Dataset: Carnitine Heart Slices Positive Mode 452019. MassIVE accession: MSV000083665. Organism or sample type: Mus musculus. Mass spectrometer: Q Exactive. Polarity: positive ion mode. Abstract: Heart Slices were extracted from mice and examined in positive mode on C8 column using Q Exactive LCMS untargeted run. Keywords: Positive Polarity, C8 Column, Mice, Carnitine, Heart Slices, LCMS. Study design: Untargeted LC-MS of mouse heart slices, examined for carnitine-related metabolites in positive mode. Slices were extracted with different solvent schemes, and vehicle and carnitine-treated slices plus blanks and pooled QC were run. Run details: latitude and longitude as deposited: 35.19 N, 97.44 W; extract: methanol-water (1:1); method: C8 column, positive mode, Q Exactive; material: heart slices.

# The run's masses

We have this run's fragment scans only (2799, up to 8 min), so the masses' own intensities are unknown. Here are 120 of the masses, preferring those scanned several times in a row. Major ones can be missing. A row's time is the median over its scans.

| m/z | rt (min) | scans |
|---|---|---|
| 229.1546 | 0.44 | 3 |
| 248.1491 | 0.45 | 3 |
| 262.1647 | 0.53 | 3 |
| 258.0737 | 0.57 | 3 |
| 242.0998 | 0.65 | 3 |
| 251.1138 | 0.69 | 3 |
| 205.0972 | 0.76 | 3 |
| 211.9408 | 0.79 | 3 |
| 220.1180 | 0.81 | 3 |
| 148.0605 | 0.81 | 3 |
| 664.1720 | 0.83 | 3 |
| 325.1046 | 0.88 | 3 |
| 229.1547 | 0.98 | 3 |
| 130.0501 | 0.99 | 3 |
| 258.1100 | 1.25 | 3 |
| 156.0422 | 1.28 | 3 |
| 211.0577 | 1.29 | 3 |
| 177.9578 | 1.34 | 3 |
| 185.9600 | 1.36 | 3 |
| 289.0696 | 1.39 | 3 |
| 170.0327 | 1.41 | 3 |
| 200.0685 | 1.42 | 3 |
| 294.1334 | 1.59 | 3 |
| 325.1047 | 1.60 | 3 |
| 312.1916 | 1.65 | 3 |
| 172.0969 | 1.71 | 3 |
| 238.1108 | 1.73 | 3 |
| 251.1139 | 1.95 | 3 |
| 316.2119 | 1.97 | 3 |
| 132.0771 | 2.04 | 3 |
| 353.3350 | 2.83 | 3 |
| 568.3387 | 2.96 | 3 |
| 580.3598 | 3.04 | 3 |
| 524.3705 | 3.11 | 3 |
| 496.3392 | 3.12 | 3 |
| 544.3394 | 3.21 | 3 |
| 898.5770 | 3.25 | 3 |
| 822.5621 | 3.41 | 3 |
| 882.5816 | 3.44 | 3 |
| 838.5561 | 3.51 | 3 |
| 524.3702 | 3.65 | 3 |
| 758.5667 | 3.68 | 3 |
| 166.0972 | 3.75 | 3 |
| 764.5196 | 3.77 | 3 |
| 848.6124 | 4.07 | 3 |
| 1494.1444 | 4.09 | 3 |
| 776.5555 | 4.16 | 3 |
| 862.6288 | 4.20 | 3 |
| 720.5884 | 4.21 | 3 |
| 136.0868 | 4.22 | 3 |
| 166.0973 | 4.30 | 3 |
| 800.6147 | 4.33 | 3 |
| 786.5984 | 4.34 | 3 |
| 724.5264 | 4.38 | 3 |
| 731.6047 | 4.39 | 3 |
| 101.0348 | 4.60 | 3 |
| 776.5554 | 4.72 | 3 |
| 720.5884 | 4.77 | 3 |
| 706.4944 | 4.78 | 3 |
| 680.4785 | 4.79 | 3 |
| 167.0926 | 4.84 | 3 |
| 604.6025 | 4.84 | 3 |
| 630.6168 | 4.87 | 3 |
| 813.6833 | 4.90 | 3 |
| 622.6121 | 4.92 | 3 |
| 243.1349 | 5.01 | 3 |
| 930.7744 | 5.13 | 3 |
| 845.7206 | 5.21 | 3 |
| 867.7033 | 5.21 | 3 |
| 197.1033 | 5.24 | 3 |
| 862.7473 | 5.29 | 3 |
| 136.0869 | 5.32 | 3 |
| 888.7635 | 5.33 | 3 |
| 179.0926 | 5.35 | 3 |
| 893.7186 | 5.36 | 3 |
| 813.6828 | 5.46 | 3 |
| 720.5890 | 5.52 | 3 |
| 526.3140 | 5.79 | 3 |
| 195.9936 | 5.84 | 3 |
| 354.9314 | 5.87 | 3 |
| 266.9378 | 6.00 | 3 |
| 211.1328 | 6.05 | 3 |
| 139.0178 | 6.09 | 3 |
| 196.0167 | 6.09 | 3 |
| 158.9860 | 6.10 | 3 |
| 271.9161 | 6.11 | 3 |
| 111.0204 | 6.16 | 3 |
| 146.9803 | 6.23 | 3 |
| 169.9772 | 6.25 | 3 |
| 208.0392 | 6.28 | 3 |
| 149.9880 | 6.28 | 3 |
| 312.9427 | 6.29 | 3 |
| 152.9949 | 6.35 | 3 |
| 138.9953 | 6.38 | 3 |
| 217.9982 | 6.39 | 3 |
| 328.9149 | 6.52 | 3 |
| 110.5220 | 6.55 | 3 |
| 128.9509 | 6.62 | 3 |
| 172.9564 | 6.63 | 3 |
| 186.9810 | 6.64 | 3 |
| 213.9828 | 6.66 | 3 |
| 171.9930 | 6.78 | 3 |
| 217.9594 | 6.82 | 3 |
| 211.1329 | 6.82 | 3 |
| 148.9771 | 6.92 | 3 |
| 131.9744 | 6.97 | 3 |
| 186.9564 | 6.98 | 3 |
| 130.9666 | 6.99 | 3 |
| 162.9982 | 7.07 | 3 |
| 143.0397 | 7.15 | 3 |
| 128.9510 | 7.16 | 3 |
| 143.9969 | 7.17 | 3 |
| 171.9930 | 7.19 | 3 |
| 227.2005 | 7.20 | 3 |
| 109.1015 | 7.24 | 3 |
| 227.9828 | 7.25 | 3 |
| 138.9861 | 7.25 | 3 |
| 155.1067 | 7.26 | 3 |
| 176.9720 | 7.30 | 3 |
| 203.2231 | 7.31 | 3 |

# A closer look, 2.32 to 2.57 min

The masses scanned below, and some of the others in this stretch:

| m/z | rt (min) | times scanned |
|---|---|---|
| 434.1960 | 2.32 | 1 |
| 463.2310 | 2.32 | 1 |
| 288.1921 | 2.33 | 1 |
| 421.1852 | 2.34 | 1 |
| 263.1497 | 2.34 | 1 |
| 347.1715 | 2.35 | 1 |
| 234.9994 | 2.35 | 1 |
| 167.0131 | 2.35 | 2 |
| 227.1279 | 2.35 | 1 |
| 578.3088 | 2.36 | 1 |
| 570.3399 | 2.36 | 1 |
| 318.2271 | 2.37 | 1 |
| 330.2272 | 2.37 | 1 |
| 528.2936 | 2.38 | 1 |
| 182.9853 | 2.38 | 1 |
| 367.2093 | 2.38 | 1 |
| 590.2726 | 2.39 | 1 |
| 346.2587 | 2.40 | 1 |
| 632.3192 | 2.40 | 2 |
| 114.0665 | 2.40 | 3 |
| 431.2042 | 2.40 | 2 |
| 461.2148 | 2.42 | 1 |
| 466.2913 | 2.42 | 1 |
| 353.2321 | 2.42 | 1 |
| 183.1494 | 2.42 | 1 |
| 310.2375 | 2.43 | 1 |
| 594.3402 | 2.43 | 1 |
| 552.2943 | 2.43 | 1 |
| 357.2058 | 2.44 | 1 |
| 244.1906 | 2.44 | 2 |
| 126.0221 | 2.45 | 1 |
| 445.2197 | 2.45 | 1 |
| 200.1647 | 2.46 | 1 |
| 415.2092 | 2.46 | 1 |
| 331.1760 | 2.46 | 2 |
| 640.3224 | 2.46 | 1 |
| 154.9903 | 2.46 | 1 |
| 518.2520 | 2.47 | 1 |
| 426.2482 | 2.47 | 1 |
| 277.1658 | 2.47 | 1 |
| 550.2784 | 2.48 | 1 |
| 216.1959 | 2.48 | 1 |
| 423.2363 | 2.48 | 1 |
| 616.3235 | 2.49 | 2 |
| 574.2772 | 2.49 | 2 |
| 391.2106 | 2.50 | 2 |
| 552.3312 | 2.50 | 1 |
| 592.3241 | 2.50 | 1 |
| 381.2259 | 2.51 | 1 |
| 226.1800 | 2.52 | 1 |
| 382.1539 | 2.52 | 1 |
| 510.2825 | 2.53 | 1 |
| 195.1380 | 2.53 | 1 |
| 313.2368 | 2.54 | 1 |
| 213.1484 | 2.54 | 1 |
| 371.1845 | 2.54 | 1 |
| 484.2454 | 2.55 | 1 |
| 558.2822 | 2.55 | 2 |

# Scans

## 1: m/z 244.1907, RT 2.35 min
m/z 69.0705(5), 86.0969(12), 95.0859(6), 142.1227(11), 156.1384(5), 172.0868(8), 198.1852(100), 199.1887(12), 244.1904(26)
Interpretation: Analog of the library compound (CCC=CCCCNC(C(=O)O)C(C)C); mass difference +30.0106, +CH2O. That gives C13H25NO3 ([M+H]+). The scaffold is a hypothesis.
Assigned peaks: m/z 69.0705 C5H9+ (loss of C8H17NO3); m/z 86.0969 C5H12N+ (loss of C8H14O3); m/z 95.0859 C7H11+ (loss of C6H15NO3); m/z 156.1384 C9H18NO+ (loss of C4H8O2); m/z 198.1852 C12H24NO+ (loss of CH2O2); m/z 244.1904 C13H26NO3+ (precursor)

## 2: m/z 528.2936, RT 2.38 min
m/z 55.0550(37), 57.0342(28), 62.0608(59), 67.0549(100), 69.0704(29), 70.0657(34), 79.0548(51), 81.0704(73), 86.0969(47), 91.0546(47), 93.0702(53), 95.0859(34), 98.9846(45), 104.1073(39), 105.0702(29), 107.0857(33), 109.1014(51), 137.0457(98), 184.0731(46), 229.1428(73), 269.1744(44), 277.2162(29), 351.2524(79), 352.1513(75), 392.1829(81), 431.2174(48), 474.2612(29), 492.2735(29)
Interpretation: Precursor loses 2 H2O to 492.2735. By mass alone: 109.1014 C8H13+, 107.0857 C8H11+, 105.0702 C8H9+, 104.1073 C5H14NO+, 95.0859 C7H11+, 93.0702 C7H9+, 91.0546 C7H7+, 86.0969 C5H12N+, 81.0704 C6H9+, 79.0548 C6H7+, 70.0657 C4H8N+, 69.0704 C5H9+, 67.0549 C5H7+, 62.0608 C2H8NO+, 57.0342 C3H5O+, 55.0550 C4H7+. No confident formula. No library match.

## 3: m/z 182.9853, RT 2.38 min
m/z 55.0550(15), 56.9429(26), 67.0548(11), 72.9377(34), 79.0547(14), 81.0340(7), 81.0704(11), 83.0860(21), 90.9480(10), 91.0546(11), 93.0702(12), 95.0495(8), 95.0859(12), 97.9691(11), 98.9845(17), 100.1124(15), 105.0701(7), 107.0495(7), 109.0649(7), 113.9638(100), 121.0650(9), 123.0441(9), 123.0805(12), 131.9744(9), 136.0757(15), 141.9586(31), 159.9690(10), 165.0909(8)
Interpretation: Reads as iron adduct ion (FeC5H7N2O2+). Estimated probability 0.92.

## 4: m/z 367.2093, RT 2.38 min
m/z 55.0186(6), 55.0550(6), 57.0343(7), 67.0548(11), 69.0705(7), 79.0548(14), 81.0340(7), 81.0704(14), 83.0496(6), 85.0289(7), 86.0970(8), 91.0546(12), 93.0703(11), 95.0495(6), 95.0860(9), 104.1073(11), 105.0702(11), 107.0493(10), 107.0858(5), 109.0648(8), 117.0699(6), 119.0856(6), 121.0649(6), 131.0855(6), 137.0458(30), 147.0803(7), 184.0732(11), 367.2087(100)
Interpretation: By mass alone: 131.0855 C10H11+, 119.0856 C9H11+, 117.0699 C9H9+, 107.0858 C8H11+, 107.0493 C7H7O+, 105.0702 C8H9+, 104.1073 C5H14NO+, 95.0860 C7H11+, 95.0495 C6H7O+, 93.0703 C7H9+, 91.0546 C7H7+, 86.0970 C5H12N+, 85.0289 C4H5O2+, 83.0496 C5H7O+, 81.0704 C6H9+, 81.0340 C5H5O+, 79.0548 C6H7+, 69.0705 C5H9+, 67.0548 C5H7+, 57.0343 C3H5O+, 55.0550 C4H7+, 55.0186 C3H3O+. No confident formula. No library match.

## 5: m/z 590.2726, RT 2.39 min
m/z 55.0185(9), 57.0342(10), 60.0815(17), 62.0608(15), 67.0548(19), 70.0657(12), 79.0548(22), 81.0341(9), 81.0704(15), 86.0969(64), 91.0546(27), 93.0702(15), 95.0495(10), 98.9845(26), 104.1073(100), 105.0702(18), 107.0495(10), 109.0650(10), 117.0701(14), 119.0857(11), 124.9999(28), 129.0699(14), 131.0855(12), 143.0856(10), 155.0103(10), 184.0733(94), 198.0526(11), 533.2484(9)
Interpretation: By mass alone: 143.0856 C11H11+, 131.0855 C10H11+, 129.0699 C10H9+, 119.0857 C9H11+, 117.0701 C9H9+, 109.0650 C7H9O+, 107.0495 C7H7O+, 105.0702 C8H9+, 104.1073 C5H14NO+, 95.0495 C6H7O+, 93.0702 C7H9+, 91.0546 C7H7+, 86.0969 C5H12N+, 81.0704 C6H9+, 81.0341 C5H5O+, 79.0548 C6H7+, 70.0657 C4H8N+, 67.0548 C5H7+, 62.0608 C2H8NO+, 60.0815 C3H10N+, 57.0342 C3H5O+, 55.0185 C3H3O+. Formula candidates: C27H45NO11P+, score 0.14. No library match.

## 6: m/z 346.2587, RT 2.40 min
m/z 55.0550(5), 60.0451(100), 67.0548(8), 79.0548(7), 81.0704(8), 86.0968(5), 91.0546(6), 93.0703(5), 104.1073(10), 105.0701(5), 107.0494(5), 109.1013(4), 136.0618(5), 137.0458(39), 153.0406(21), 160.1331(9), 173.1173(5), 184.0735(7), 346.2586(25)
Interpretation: By mass alone: 107.0494 C7H7O+, 104.1073 C5H14NO+, 91.0546 C7H7+, 86.0968 C5H12N+, 81.0704 C6H9+, 79.0548 C6H7+, 67.0548 C5H7+, 60.0451 C2H6NO+. No confident formula. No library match.

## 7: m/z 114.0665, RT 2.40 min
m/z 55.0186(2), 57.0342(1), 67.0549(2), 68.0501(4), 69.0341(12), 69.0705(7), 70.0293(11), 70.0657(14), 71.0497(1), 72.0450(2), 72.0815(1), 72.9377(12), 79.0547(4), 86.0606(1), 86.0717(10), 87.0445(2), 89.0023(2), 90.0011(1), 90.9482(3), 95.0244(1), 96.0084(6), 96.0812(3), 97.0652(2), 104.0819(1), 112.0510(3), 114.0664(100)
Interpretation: Ion formula C4H8N3O+; adduct and structure open. This scan alone may not settle the call.

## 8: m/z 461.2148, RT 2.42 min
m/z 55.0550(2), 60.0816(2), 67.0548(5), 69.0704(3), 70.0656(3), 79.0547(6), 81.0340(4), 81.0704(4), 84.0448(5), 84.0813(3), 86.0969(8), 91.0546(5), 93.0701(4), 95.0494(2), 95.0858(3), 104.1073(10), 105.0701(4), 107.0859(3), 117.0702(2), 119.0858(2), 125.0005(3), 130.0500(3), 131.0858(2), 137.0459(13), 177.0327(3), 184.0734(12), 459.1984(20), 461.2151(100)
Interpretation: By mass alone: 131.0858 C10H11+, 130.0500 C5H8NO3+, 119.0858 C9H11+, 117.0702 C9H9+, 107.0859 C8H11+, 105.0701 C8H9+, 104.1073 C5H14NO+, 95.0858 C7H11+, 95.0494 C6H7O+, 93.0701 C7H9+, 91.0546 C7H7+, 86.0969 C5H12N+, 84.0813 C5H10N+, 84.0448 C4H6NO+, 81.0704 C6H9+, 81.0340 C5H5O+, 79.0547 C6H7+, 70.0656 C4H8N+, 69.0704 C5H9+, 67.0548 C5H7+, 60.0816 C3H10N+, 55.0550 C4H7+. No confident formula. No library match.

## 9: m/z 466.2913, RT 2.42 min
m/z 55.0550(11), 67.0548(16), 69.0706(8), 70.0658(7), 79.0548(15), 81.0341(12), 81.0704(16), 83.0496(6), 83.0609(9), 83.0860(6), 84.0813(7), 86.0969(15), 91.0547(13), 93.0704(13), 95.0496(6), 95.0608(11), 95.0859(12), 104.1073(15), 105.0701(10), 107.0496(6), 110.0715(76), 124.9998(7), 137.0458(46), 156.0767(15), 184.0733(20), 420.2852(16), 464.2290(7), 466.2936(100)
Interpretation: By mass alone: 156.0767 C6H10N3O2+, 110.0715 C5H8N3+, 107.0496 C7H7O+, 105.0701 C8H9+, 104.1073 C5H14NO+, 95.0859 C7H11+, 95.0608 C5H7N2+, 95.0496 C6H7O+, 93.0704 C7H9+, 91.0547 C7H7+, 86.0969 C5H12N+, 84.0813 C5H10N+, 83.0860 C6H11+, 83.0609 C4H7N2+, 83.0496 C5H7O+, 81.0704 C6H9+, 81.0341 C5H5O+, 79.0548 C6H7+, 70.0658 C4H8N+, 69.0706 C5H9+, 67.0548 C5H7+, 55.0550 C4H7+. No confident formula. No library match.

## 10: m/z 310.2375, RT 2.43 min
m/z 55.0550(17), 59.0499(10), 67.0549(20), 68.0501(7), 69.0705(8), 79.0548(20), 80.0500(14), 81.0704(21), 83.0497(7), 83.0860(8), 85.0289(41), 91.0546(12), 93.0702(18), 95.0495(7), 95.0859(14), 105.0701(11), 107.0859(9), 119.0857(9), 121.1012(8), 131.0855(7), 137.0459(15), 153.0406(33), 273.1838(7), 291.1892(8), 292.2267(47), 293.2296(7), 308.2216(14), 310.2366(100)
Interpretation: By mass alone: 121.1012 C9H13+, 119.0857 C9H11+, 107.0859 C8H11+, 105.0701 C8H9+, 95.0859 C7H11+, 95.0495 C6H7O+, 93.0702 C7H9+, 91.0546 C7H7+, 85.0289 C4H5O2+, 83.0860 C6H11+, 83.0497 C5H7O+, 81.0704 C6H9+, 80.0500 C5H6N+, 79.0548 C6H7+, 69.0705 C5H9+, 68.0501 C4H6N+, 67.0549 C5H7+, 59.0499 C3H7O+, 55.0550 C4H7+. No confident formula. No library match.

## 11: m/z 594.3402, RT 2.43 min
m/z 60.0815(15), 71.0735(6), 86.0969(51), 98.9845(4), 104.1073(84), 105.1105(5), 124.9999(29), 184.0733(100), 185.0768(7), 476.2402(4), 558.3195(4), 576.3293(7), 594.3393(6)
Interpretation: Formula candidates: C28H53NO10P+, score 0.74; C33H49NNaO7+, score 0.21. If right, neutral C28H52NO10P, [M+H]+. If C28H53NO10P+: assigned ions: 576.3293 C28H51NO9P+, 558.3195 C28H49NO8P+, 476.2402 C22H39NO8P+, 124.9999 C2H6O4P+, 104.1073 C5H14NO+, 98.9845 H4O4P+, 86.0969 C5H12N+, 60.0815 C3H10N+. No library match.

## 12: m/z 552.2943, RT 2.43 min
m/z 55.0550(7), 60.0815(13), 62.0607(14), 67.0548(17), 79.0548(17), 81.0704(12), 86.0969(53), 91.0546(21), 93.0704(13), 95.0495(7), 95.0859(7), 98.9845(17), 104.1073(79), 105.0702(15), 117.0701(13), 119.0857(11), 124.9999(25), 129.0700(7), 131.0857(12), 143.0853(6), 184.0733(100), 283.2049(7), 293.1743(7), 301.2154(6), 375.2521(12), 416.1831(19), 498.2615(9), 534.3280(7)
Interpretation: By mass alone: 143.0853 C11H11+, 131.0857 C10H11+, 129.0700 C10H9+, 119.0857 C9H11+, 117.0701 C9H9+, 105.0702 C8H9+, 104.1073 C5H14NO+, 95.0859 C7H11+, 95.0495 C6H7O+, 93.0704 C7H9+, 91.0546 C7H7+, 86.0969 C5H12N+, 81.0704 C6H9+, 79.0548 C6H7+, 67.0548 C5H7+, 62.0607 C2H8NO+, 60.0815 C3H10N+, 55.0550 C4H7+. No confident formula. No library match.

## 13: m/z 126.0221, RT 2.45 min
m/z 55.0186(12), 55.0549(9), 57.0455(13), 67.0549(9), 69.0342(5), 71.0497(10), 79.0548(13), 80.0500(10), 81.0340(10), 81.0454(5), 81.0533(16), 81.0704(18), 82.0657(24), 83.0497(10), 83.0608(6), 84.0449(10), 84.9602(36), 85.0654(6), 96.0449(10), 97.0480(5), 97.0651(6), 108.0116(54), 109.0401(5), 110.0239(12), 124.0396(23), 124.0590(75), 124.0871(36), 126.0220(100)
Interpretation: Ion formula C2H8NO3S+; adduct and structure open. Some main peaks are unassigned, so the spectrum may be mixed.

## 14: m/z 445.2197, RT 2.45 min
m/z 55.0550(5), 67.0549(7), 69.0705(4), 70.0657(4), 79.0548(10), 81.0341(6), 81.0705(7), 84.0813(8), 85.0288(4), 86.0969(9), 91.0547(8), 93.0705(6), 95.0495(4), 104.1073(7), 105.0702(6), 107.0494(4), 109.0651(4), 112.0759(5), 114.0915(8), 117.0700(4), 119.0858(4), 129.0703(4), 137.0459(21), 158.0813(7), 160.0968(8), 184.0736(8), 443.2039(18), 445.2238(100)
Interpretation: By mass alone: 129.0703 C10H9+, 119.0858 C9H11+, 117.0700 C9H9+, 114.0915 C6H12NO+, 112.0759 C6H10NO+, 109.0651 C7H9O+, 107.0494 C7H7O+, 105.0702 C8H9+, 104.1073 C5H14NO+, 95.0495 C6H7O+, 93.0705 C7H9+, 91.0547 C7H7+, 86.0969 C5H12N+, 85.0288 C4H5O2+, 84.0813 C5H10N+, 81.0705 C6H9+, 81.0341 C5H5O+, 79.0548 C6H7+, 70.0657 C4H8N+, 69.0705 C5H9+, 67.0549 C5H7+, 55.0550 C4H7+. No confident formula. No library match.

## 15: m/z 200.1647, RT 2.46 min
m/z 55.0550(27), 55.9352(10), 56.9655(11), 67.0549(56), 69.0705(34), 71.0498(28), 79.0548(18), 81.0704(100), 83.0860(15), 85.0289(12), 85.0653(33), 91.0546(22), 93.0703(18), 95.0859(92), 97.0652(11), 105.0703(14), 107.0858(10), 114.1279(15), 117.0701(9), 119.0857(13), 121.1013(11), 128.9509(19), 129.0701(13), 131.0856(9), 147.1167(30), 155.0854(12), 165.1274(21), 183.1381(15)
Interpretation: Likely formula C11H18O2 ([M+NH4]+, ion C11H22NO2+). Estimated probability 0.78.
Assigned peaks: m/z 55.0550 C4H7+ (loss of C7H15NO2); m/z 67.0549 C5H7+ (loss of C6H15NO2); m/z 69.0705 C5H9+ (loss of C6H13NO2); m/z 71.0498 C4H7O+ (loss of C7H15NO); m/z 79.0548 C6H7+; m/z 81.0704 C6H9+ (loss of C5H13NO2); m/z 83.0860 C6H11+ (loss of C5H11NO2); m/z 85.0289 C4H5O2+ (loss of C7H17N); m/z 85.0653 C5H9O+ (loss of C6H13NO); m/z 91.0546 C7H7+; m/z 93.0703 C7H9+; m/z 95.0859 C7H11+ (loss of C4H11NO2); m/z 97.0652 C6H9O+ (loss of C5H13NO); m/z 105.0703 C8H9+; m/z 107.0858 C8H11+; m/z 119.0857 C9H11+; m/z 121.1013 C9H13+; m/z 147.1167 C11H15+ (loss of 2 H2O + NH3); m/z 165.1274 C11H17O+ (loss of H2O + NH3); m/z 183.1381 C11H19O2+ (loss of NH3)

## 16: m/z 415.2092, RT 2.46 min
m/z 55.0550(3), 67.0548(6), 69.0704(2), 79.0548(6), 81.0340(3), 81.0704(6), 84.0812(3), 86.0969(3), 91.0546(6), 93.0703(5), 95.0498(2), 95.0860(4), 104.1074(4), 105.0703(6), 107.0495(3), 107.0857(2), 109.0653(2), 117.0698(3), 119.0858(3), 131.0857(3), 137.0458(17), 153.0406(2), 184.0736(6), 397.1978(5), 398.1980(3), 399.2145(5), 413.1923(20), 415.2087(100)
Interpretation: By mass alone: 131.0857 C10H11+, 119.0858 C9H11+, 117.0698 C9H9+, 109.0653 C7H9O+, 107.0857 C8H11+, 107.0495 C7H7O+, 105.0703 C8H9+, 104.1074 C5H14NO+, 95.0860 C7H11+, 95.0498 C6H7O+, 93.0703 C7H9+, 91.0546 C7H7+, 86.0969 C5H12N+, 84.0812 C5H10N+, 81.0704 C6H9+, 81.0340 C5H5O+, 79.0548 C6H7+, 69.0704 C5H9+, 67.0548 C5H7+, 55.0550 C4H7+. No confident formula. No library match.

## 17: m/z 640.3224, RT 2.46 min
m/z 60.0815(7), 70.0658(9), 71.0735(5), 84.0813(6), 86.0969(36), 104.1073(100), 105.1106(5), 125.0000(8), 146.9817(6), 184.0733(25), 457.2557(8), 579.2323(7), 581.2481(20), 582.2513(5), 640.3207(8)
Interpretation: Tentative composition C30H52NNaO10P+. This ion alone may not settle the call. Estimated probability 0.65.
Assigned peaks: m/z 60.0815 C3H10N+; m/z 70.0658 C4H8N+; m/z 84.0813 C5H10N+; m/z 86.0969 C5H12N+; m/z 104.1073 C5H14NO+; m/z 146.9817 C2H5NaO4P+; m/z 581.2481 C27H43NaO10P+ (loss of C3H9N); m/z 640.3207 C30H52NNaO10P+ (precursor)

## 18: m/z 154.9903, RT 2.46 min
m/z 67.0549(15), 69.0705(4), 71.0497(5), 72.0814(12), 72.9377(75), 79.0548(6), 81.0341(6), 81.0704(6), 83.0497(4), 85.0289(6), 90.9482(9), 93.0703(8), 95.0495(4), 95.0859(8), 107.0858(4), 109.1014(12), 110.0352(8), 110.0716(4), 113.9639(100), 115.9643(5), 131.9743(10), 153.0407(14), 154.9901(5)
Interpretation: Reads as iron adduct ion (FeC4H7N2O+). Estimated probability 0.94.

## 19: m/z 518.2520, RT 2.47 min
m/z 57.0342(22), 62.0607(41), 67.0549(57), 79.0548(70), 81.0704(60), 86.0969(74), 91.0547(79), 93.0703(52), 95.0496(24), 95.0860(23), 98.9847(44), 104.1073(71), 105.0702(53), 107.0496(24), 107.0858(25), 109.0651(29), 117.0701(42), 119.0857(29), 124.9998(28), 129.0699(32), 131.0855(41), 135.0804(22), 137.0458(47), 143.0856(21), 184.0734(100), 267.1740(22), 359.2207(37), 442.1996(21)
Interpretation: Formula candidates: C24H41NO9P+, score 0.54. If right, neutral C24H40NO9P, [M+H]+. If C24H41NO9P+: fragment formulas: 442.1996 C21H33NO7P+, 359.2207 C15H36O7P+, 143.0856 C11H11+, 137.0458 C4H9O5+, 135.0804 C9H11O+, 131.0855 C10H11+, 129.0699 C10H9+, 124.9998 C2H6O4P+, 119.0857 C9H11+, 117.0701 C9H9+, 109.0651 C7H9O+, 107.0858 C8H11+, 107.0496 C7H7O+, 105.0702 C8H9+, 104.1073 C5H14NO+, 98.9847 H4O4P+, 95.0860 C7H11+, 95.0496 C6H7O+, 93.0703 C7H9+, 91.0547 C7H7+, 86.0969 C5H12N+, 81.0704 C6H9+, 79.0548 C6H7+, 67.0549 C5H7+, 62.0607 C2H8NO+, 57.0342 C3H5O+. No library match.

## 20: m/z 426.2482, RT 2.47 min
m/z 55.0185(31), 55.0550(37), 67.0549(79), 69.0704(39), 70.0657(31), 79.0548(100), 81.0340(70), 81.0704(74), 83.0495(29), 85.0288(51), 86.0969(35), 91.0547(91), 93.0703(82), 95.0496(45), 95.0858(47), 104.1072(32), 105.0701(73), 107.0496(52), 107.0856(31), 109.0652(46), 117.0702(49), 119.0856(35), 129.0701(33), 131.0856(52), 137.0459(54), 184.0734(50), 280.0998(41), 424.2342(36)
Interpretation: Formula candidates: C22H36NO7+, score 0.78. If C22H36NO7+: assigned product ions: 131.0856 C10H11+, 129.0701 C10H9+, 119.0856 C9H11+, 117.0702 C9H9+, 109.0652 C7H9O+, 107.0856 C8H11+, 107.0496 C7H7O+, 105.0701 C8H9+, 95.0858 C7H11+, 95.0496 C6H7O+, 93.0703 C7H9+, 91.0547 C7H7+, 85.0288 C4H5O2+, 83.0495 C5H7O+, 81.0704 C6H9+, 81.0340 C5H5O+, 79.0548 C6H7+, 69.0704 C5H9+, 67.0549 C5H7+, 55.0550 C4H7+, 55.0185 C3H3O+. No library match.

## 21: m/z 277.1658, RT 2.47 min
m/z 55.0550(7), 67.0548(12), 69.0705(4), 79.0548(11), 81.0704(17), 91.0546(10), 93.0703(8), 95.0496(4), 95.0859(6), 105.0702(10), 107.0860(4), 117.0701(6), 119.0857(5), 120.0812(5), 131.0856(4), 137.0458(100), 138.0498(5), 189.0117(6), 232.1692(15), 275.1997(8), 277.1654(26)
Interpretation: By mass alone: 117.0701 C9H9+, 95.0859 C7H11+, 81.0704 C6H9+, 67.0548 C5H7+, 55.0550 C4H7+. Formula candidates: C14H21N4O2+, score 0.24. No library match.

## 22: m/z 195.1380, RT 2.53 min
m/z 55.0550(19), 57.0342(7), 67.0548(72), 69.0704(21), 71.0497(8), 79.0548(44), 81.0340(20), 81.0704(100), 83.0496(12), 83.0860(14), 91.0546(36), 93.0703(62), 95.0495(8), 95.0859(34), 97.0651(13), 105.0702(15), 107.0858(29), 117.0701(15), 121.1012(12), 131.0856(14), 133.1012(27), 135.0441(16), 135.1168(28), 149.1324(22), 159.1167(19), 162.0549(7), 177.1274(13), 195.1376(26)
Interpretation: Ion formula C12H19O2+; adduct and structure open. Estimated probability 1.00.
Assigned peaks: m/z 55.0550 C4H7+ (loss of C8H12O2); m/z 57.0342 C3H5O+ (loss of C9H14O); m/z 67.0548 C5H7+ (loss of C7H12O2); m/z 69.0704 C5H9+ (loss of C7H10O2); m/z 71.0497 C4H7O+ (loss of C8H12O); m/z 79.0548 C6H7+ (loss of C6H12O2); m/z 81.0340 C5H5O+ (loss of C7H14O); m/z 81.0704 C6H9+ (loss of C6H10O2); m/z 83.0496 C5H7O+ (loss of C7H12O); m/z 83.0860 C6H11+ (loss of C6H8O2); m/z 91.0546 C7H7+ (loss of C5H12O2); m/z 93.0703 C7H9+ (loss of C5H10O2); m/z 95.0495 C6H7O+ (loss of C6H12O); m/z 95.0859 C7H11+ (loss of C5H8O2); m/z 97.0651 C6H9O+ (loss of C6H10O); m/z 105.0702 C8H9+ (loss of C4H10O2); m/z 107.0858 C8H11+ (loss of C4H8O2); m/z 117.0701 C9H9+; m/z 121.1012 C9H13+ (loss of C3H6O2); m/z 131.0856 C10H11+; m/z 133.1012 C10H13+ (loss of C2H6O2); m/z 135.1168 C10H15+ (loss of C2H4O2); m/z 149.1324 C11H17+ (loss of CH2O2); m/z 159.1167 C12H15+ (loss of 2 H2O); m/z 177.1274 C12H17O+ (loss of H2O); m/z 195.1376 C12H19O2+ (precursor)

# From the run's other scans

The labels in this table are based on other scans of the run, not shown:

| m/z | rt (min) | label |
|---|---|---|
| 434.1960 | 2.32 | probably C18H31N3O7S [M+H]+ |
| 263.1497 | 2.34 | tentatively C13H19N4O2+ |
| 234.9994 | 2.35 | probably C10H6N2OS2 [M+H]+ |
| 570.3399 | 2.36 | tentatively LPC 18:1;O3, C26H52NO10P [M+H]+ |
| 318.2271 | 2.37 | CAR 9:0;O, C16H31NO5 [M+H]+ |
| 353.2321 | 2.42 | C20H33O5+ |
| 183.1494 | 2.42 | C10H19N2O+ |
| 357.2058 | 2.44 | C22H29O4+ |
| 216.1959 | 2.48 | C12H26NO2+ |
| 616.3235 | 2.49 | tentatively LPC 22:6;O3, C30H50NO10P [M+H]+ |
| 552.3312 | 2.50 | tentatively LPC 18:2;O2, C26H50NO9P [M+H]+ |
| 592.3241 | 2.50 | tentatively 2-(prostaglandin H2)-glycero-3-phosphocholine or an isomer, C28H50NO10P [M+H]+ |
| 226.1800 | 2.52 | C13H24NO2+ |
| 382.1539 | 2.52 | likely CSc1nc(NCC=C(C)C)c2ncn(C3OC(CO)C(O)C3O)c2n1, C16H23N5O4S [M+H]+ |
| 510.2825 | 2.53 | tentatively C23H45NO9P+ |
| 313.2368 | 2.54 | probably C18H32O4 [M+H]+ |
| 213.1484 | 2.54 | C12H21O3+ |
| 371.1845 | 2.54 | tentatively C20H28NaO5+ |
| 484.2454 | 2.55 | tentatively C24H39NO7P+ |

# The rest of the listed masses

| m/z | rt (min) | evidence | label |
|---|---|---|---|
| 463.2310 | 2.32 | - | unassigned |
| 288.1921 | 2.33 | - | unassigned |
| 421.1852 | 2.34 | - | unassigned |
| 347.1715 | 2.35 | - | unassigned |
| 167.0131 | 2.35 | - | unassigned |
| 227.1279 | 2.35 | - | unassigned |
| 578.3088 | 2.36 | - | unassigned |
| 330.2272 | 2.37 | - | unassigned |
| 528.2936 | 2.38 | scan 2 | unassigned |
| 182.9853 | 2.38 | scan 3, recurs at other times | probably an iron adduct ion (perhaps background, or a peak's tail) |
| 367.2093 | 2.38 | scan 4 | unassigned |
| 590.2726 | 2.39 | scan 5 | unassigned |
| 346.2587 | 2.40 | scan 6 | unassigned |
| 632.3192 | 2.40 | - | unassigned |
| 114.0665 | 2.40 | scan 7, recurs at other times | probably C4H8N3O+ (perhaps background, or a peak's tail) |
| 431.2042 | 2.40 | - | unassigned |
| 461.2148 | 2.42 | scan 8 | unassigned |
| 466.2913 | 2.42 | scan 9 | unassigned |
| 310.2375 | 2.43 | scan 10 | unassigned |
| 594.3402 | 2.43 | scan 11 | unassigned |
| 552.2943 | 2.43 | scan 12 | unassigned |
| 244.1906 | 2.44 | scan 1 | probably C13H25NO3 [M+H]+ |
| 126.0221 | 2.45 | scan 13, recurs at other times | probably C2H8NO3S+ (the spectrum may be mixed) (perhaps background, or a peak's tail) |
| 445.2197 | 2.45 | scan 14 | unassigned |
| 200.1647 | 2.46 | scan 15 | probably C11H18O2 [M+NH4]+ |
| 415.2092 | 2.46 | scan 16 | unassigned |
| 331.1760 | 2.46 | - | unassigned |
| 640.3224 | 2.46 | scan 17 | tentatively C30H52NNaO10P+ |
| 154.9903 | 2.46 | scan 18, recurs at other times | probably an iron adduct ion (perhaps background, or a peak's tail) |
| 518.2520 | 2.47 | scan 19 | unassigned |
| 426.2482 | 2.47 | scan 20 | unassigned |
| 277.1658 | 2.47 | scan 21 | unassigned |
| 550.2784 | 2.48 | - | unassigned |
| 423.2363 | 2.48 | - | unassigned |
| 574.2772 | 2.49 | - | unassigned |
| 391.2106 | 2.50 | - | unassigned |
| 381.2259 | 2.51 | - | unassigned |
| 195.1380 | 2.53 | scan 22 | C12H19O2+ |
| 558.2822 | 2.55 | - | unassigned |